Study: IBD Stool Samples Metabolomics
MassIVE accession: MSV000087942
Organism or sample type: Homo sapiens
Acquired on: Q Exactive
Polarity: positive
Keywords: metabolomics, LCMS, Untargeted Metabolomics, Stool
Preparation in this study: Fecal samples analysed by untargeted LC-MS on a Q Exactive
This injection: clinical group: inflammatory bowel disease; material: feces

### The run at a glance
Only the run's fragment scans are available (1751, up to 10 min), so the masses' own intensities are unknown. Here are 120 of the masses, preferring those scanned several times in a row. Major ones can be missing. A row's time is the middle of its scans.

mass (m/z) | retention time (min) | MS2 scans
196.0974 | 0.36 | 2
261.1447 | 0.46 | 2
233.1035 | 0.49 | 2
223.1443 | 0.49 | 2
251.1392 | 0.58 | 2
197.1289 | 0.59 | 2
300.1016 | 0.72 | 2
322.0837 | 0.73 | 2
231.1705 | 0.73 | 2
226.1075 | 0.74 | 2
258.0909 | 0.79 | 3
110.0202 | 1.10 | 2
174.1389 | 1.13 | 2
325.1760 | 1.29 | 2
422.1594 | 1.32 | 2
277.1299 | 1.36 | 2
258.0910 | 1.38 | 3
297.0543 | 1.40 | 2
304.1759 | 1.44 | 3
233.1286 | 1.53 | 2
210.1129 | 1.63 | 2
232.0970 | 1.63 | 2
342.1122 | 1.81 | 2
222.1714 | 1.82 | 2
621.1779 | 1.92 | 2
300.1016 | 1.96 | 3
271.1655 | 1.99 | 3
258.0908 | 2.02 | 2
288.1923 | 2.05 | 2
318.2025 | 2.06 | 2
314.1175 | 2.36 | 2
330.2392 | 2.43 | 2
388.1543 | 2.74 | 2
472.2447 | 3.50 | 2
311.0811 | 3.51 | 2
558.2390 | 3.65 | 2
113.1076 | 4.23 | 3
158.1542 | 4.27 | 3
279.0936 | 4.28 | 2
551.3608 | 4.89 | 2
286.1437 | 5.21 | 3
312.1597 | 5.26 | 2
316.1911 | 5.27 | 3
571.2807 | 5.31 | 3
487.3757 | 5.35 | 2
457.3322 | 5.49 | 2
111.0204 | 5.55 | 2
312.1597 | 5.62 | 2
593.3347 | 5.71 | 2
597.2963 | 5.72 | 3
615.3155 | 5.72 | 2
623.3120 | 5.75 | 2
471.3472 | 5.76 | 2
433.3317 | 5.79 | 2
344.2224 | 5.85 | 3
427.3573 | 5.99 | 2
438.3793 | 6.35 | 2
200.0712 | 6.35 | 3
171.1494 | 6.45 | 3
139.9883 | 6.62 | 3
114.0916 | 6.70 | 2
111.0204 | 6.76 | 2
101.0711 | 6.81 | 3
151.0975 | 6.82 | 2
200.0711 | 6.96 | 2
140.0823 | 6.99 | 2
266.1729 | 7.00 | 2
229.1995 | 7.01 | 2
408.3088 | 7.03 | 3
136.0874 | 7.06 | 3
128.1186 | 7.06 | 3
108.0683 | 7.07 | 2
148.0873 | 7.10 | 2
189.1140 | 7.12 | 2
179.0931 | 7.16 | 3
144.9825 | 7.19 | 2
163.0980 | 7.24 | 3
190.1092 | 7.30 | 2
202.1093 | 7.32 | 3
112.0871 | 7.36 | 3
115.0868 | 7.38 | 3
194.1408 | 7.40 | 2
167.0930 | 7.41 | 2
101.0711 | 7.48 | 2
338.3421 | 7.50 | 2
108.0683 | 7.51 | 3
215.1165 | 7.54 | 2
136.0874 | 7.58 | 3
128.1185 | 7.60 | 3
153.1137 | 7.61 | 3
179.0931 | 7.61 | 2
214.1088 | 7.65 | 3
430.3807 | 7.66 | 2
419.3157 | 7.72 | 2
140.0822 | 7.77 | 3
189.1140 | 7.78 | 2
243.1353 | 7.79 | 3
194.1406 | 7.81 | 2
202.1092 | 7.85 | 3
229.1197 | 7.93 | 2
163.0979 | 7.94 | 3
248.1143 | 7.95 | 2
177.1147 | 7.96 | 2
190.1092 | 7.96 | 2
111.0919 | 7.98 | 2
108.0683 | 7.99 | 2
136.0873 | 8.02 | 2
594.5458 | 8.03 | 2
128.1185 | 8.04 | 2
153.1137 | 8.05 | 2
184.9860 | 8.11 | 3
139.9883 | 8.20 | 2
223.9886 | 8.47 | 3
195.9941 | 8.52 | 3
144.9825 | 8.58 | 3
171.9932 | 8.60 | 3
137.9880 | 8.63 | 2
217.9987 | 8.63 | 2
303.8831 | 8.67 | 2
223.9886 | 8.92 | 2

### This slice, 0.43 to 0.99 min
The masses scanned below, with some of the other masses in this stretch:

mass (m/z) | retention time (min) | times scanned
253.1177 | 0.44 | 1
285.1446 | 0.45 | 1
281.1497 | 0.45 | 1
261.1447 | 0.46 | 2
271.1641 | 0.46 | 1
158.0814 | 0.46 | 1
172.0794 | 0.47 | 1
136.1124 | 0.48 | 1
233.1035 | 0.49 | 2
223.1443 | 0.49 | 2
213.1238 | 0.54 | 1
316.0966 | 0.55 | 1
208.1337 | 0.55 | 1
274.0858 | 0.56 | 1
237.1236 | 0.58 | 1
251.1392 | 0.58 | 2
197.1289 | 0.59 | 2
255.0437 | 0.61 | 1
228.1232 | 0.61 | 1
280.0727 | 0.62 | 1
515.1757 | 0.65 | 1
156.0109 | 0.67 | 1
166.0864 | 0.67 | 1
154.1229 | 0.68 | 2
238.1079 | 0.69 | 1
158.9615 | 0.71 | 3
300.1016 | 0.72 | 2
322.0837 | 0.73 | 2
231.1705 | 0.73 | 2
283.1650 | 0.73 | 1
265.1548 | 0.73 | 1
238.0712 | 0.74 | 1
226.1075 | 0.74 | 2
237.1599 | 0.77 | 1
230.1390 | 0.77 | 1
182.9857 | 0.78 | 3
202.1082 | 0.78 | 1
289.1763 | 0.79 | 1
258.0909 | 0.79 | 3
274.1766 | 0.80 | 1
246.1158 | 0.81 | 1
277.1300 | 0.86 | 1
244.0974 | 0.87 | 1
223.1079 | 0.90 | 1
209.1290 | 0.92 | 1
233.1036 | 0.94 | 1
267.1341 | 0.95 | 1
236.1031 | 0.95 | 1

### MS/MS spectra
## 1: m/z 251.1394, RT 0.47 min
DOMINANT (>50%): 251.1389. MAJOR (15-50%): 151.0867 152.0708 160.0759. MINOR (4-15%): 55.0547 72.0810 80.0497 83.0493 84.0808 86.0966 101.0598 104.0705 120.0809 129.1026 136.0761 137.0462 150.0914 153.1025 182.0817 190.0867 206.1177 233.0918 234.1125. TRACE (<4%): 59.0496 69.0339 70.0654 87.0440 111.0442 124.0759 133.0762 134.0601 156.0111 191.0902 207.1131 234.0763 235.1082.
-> Best ion formula, uncertain: C13H19N2O3+. (p = 0.81).
Peak assignments: 55.0547 C4H7+; 59.0496 C3H7O+; 69.0339 C4H5O+; 70.0654 C4H8N+; 72.0810 C4H10N+; 80.0497 C5H6N+; 83.0493 C5H7O+; 84.0808 C5H10N+; 86.0966 C5H12N+; 87.0440 C4H7O2+; 101.0598 C5H9O2+; 104.0705 C4H10NO2+; 111.0442 C6H7O2+; 120.0809 C8H10N+; 124.0759 C7H10NO+; 129.1026 C6H13N2O+; 133.0762 C8H9N2+; 134.0601 C8H8NO+; 136.0761 C8H10NO+; 150.0914 C9H12NO+; 151.0867 C8H11N2O+; 152.0708 C8H10NO2+ (C5H9NO lost); 153.1025 C8H13N2O+ (C5H6O2 lost); 160.0759 C10H10NO+ (C3H9NO2 lost); 182.0817 C9H12NO3+ (C4H7N lost); 190.0867 C11H12NO2+ (C2H7NO lost); 206.1177 C12H16NO2+ (CH3NO lost); 207.1131 C11H15N2O2+ (C2H4O lost); 234.1125 C13H16NO3+ (NH3 lost); 235.1082 C12H15N2O3+ (CH4 lost); 251.1389 precursor

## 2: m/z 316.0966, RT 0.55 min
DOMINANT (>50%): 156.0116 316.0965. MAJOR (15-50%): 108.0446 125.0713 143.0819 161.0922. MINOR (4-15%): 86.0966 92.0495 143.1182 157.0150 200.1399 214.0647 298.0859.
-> Likely formula C12H17N3O5S ([M+H]+, ion C12H18N3O5S+). (p = 0.84).
Peak assignments: 86.0966 C5H12N+; 92.0495 C6H6N+; 108.0446 C6H6NO+; 125.0713 C6H9N2O+; 143.0819 C6H11N2O2+; 143.1182 C7H15N2O+; 156.0116 C6H6NO2S+; 161.0922 C6H13N2O3+; 200.1399 C9H18N3O2+; 214.0647 C8H12N3O2S+; 298.0859 C12H16N3O4S+ (H2O lost); 316.0965 precursor

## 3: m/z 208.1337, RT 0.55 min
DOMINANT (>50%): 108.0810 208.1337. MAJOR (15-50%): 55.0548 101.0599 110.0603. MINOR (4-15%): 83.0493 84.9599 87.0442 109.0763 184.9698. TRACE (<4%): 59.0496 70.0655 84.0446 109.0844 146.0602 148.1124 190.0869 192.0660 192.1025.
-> Composition C12H18NO2+; not identified further. (p = 1.00).
Peak assignments: 55.0548 C4H7+; 59.0496 C3H7O+; 70.0655 C4H8N+; 83.0493 C5H7O+; 84.0446 C4H6NO+; 87.0442 C4H7O2+; 101.0599 C5H9O2+; 108.0810 C7H10N+; 110.0603 C6H8NO+ (C6H10O lost); 146.0602 C9H8NO+; 148.1124 C10H14N+ (C2H4O2 lost); 192.1025 C11H14NO2+ (CH4 lost); 208.1337 precursor

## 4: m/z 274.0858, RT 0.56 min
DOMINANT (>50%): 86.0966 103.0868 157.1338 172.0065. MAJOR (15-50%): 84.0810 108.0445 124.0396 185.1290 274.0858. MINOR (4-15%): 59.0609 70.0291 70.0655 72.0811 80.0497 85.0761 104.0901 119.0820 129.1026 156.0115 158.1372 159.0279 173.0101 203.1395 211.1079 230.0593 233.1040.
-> Best ion formula, uncertain: C10H16N3O4S+. (p = 0.51).
Peak assignments: 59.0609 C2H7N2+; 70.0291 C3H4NO+; 70.0655 C4H8N+; 72.0811 C4H10N+; 80.0497 C5H6N+; 84.0810 C5H10N+; 85.0761 C4H9N2+; 86.0966 C5H12N+; 103.0868 C4H11N2O+; 108.0445 C6H6NO+; 119.0820 C4H11N2O2+; 124.0396 C6H6NO2+; 129.1026 C6H13N2O+; 156.0115 C6H6NO2S+; 172.0065 C6H6NO3S+; 211.1079 C10H15N2O3+ (HNOS lost); 230.0593 C8H12N3O3S+ (C2H4O lost); 274.0858 precursor

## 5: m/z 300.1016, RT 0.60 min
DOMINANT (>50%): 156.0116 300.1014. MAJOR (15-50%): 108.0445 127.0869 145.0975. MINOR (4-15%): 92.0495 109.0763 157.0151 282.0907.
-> Likely formula C12H17N3O4S ([M+H]+, ion C12H18N3O4S+). (p = 0.95).
Peak assignments: 92.0495 C6H6N+; 108.0445 C6H6NO+; 109.0763 C6H9N2+; 127.0869 C6H11N2O+; 145.0975 C6H13N2O2+; 156.0116 C6H6NO2S+; 282.0907 C12H16N3O3S+ (H2O lost); 300.1014 precursor

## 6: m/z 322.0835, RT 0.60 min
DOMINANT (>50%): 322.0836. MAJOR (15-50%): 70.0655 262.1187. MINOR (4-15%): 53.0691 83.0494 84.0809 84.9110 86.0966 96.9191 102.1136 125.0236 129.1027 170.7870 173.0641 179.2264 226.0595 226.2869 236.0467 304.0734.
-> Appears at about the same time as scan 5, and the two masses fit one molecule, C12H17N3O4S, as [M+H]+ there and [M+Na]+ here. The ion is then C12H17N3NaO4S+.
Peak assignments: 70.0655 C4H8N+; 83.0494 C5H7O+; 84.0809 C5H10N+; 86.0966 C5H12N+; 125.0236 C6H5O3+; 129.1027 C6H13N2O+; 173.0641 C8H13O2S+; 236.0467 C8H11N3NaO2S+ (C4H6O2 lost); 304.0734 C12H15N3NaO3S+ (H2O lost); 322.0836 precursor

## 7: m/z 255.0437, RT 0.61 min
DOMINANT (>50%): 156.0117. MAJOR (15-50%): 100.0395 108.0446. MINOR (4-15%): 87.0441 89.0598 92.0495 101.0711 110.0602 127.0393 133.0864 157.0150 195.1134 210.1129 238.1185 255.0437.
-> Likely formula C10H10N2O4S ([M+H]+, ion C10H11N2O4S+). (p = 0.91). Likely class: Benzene and substituted derivatives.
Peak assignments: 87.0441 C4H7O2+; 92.0495 C6H6N+; 100.0395 C4H6NO2+; 108.0446 C6H6NO+; 110.0602 C6H8NO+; 127.0393 C6H7O3+; 156.0117 C6H6NO2S+ (C4H5NO2 lost); 255.0437 precursor

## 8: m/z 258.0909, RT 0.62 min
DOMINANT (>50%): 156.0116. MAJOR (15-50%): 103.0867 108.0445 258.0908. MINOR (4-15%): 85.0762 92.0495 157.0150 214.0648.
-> Composition C10H16N3O3S+; not identified further. (p = 1.00). Likely class: Benzene and substituted derivatives.
Peak assignments: 85.0762 C4H9N2+; 92.0495 C6H6N+; 103.0867 C4H11N2O+; 108.0445 C6H6NO+; 156.0116 C6H6NO2S+; 214.0648 C8H12N3O2S+ (C2H4O lost); 258.0908 precursor

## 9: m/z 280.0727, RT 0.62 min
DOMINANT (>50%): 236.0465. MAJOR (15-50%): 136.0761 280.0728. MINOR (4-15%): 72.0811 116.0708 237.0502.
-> Likely formula C10H15N3O3S ([M+Na]+, ion C10H15N3NaO3S+). (p = 0.92). Likely class: Benzene and substituted derivatives. Another ion of the same compound would help confirm this.
Peak assignments: 72.0811 C4H10N+; 116.0708 C5H10NO2+; 136.0761 C8H10NO+; 236.0465 C8H11N3NaO2S+ (C2H4O lost); 280.0728 precursor

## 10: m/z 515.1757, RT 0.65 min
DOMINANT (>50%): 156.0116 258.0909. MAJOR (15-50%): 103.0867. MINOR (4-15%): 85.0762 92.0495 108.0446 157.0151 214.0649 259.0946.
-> Comes out with scan 9, and the two masses fit one molecule, C10H15N3O3S, as [M+Na]+ there and [2M+H]+ here. Without that clue: Possibly a dimer of the ion at 258.0909. Low-mass fragments fit 108.0446 C6H6NO+, 103.0867 C4H11N2O+, 92.0495 C6H6N+, 85.0762 C4H9N2+. No formula scored well. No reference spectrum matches.

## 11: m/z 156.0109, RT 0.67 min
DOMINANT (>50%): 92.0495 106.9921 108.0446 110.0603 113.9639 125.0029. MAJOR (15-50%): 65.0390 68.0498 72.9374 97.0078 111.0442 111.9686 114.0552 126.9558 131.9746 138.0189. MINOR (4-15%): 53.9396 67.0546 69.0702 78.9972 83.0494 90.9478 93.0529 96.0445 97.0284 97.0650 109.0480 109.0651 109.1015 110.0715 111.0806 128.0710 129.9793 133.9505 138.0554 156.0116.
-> Best ion formula, uncertain: C6H6NO2S+. Much of the strong signal is not assigned to this ion.

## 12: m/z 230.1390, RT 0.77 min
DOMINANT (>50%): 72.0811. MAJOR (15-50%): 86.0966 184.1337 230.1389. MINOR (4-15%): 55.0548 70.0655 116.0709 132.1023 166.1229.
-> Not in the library, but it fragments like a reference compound (CCCC(NC(=O)CC)C(=O)O) offset by +56.0262 = +C3H4O. Likely C11H19NO4, observed as [M+H]+. The link is tentative.
Peak assignments: 55.0548 C4H7+; 72.0811 C4H10N+; 86.0966 C5H12N+; 116.0709 C5H10NO2+; 132.1023 C6H14NO2+ (C5H6O2 lost); 184.1337 C10H18NO2+ (CH2O2 lost); 230.1389 precursor

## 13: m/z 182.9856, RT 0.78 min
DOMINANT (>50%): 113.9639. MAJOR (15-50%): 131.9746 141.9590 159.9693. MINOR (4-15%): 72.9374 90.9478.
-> Reads as inorganic or metal-containing ion. (p = 0.80)

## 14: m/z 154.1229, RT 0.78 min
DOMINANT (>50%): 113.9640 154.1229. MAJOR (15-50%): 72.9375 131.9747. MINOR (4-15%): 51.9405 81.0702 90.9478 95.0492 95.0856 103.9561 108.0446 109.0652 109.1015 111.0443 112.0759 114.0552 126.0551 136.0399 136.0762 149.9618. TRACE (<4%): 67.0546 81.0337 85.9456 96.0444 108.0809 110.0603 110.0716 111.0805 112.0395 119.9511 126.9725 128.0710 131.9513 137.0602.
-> Best ion formula, uncertain: C9H16NO+. This scan alone may not settle the call.

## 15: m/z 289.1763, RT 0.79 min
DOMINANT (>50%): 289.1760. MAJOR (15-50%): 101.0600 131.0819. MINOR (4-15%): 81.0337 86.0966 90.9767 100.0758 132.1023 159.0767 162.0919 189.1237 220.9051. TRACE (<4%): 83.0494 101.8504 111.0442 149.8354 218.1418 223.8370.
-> Composition C13H25N2O5+; not identified further. (p = 0.93).
Peak assignments: 81.0337 C5H5O+; 83.0494 C5H7O+; 86.0966 C5H12N+; 100.0758 C5H10NO+; 101.0600 C5H9O2+; 111.0442 C6H7O2+; 131.0819 C5H11N2O2+; 132.1023 C6H14NO2+; 159.0767 C6H11N2O3+; 162.0919 C10H12NO+; 189.1237 C8H17N2O3+; 218.1418 C13H18N2O+•; 289.1760 precursor

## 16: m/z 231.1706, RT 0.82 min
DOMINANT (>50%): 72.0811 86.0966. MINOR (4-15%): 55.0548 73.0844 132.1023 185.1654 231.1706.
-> Likely formula C11H22N2O3 ([M+H]+, ion C11H23N2O3+). (p = 0.96). Likely class: Carboxylic acids and derivatives.
Peak assignments: 55.0548 C4H7+; 72.0811 C4H10N+; 86.0966 C5H12N+; 132.1023 C6H14NO2+ (C5H9NO lost); 185.1654 C10H21N2O+ (CH2O2 lost); 231.1706 precursor
Chance of each structure for C11H22N2O3 [M+H]+: Valylleucine, CC(C)CC(NC(=O)C(N)C(C)C)C(=O)O: 0.13; ValylIsoleucine, CCC(C)C(NC(=O)C(N)C(C)C)C(=O)O: 0.09; something else: 0.78

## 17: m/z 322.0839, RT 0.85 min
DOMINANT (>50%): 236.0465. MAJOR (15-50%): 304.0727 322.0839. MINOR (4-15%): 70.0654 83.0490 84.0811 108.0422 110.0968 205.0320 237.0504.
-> This mass peaks at the same time as that of scan 5, and together they fit one molecule, C12H17N3O4S, as [M+H]+ there and [M+Na]+ here. The ion is then C12H17N3NaO4S+.
Peak assignments: 70.0654 C4H8N+; 83.0490 C5H7O+; 84.0811 C5H10N+; 108.0422 C4H7NNaO+; 110.0968 C7H12N+; 205.0320 C11H9O2S+; 236.0465 C8H11N3NaO2S+ (C4H6O2 lost); 304.0727 C12H15N3NaO3S+ (H2O lost); 322.0839 precursor

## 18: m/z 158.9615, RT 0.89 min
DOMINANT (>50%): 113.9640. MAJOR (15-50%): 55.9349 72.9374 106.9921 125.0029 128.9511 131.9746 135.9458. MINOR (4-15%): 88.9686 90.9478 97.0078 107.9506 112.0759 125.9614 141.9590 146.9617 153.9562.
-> Reads as salt cluster ion. (p = 0.80)

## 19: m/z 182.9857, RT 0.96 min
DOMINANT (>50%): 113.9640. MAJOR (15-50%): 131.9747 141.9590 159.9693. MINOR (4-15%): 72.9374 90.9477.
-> Reads as inorganic or metal-containing ion. (p = 0.80)

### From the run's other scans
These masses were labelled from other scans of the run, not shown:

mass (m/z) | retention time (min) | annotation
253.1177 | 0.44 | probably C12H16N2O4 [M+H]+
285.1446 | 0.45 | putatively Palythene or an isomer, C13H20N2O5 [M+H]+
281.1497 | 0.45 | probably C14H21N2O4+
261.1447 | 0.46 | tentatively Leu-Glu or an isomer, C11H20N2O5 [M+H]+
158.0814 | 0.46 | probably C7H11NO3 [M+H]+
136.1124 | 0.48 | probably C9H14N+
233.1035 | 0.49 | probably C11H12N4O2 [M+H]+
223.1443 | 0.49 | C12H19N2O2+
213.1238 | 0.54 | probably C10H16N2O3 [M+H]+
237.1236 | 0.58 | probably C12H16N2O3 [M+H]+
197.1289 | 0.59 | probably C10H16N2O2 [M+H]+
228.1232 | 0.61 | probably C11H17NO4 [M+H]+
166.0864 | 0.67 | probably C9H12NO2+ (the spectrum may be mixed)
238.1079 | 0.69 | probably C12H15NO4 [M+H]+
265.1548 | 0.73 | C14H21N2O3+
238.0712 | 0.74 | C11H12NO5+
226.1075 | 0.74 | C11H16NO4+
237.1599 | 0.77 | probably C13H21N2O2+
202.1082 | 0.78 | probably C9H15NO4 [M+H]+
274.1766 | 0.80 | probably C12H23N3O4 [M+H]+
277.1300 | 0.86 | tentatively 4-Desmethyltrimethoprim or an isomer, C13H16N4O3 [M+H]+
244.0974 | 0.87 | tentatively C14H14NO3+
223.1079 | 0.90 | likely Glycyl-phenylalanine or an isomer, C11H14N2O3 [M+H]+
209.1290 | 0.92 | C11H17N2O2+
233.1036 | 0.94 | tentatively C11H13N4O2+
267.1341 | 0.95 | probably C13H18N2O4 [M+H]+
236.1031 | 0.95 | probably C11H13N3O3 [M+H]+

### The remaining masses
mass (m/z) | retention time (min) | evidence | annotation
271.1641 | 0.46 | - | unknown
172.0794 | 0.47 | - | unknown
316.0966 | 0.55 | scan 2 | probably C12H17N3O5S [M+H]+
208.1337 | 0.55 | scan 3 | C12H18NO2+
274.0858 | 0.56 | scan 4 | tentatively C10H16N3O4S+
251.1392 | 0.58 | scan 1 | tentatively C13H19N2O3+
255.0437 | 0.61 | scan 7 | probably C10H10N2O4S [M+H]+
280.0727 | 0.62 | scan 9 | probably C10H15N3O3S [M+Na]+
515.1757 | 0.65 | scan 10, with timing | probably [2M+H]+ of the molecule that gives 280.0727 (C10H15N3O3S)
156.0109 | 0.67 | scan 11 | tentatively C6H6NO2S+ (the spectrum may be mixed)
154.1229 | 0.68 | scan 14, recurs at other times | tentatively C9H16NO+ (perhaps background, or a peak's tail)
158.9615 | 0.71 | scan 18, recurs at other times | probably a salt cluster ion (perhaps background, or a peak's tail)
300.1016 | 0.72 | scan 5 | probably C12H17N3O4S [M+H]+
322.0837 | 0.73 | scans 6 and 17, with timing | probably [M+Na]+ of the molecule that gives 300.1016 (C12H17N3O4S)
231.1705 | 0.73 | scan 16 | probably C11H22N2O3 [M+H]+
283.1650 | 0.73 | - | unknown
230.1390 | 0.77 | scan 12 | probably C11H19NO4 [M+H]+
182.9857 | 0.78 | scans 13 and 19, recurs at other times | probably an inorganic or metal-containing ion (perhaps background, or a peak's tail)
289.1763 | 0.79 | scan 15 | C13H25N2O5+
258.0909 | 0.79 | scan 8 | C10H16N3O3S+
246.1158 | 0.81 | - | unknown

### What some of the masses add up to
- At 0.62 min, 2 masses probably come from one molecule, C10H15N3O3S: 280.0727 [M+Na]+ and 515.1757 [2M+H]+.
- At 0.72 min, 2 masses probably come from one molecule, C12H17N3O4S: 300.1016 [M+H]+ and 322.0837 [M+Na]+.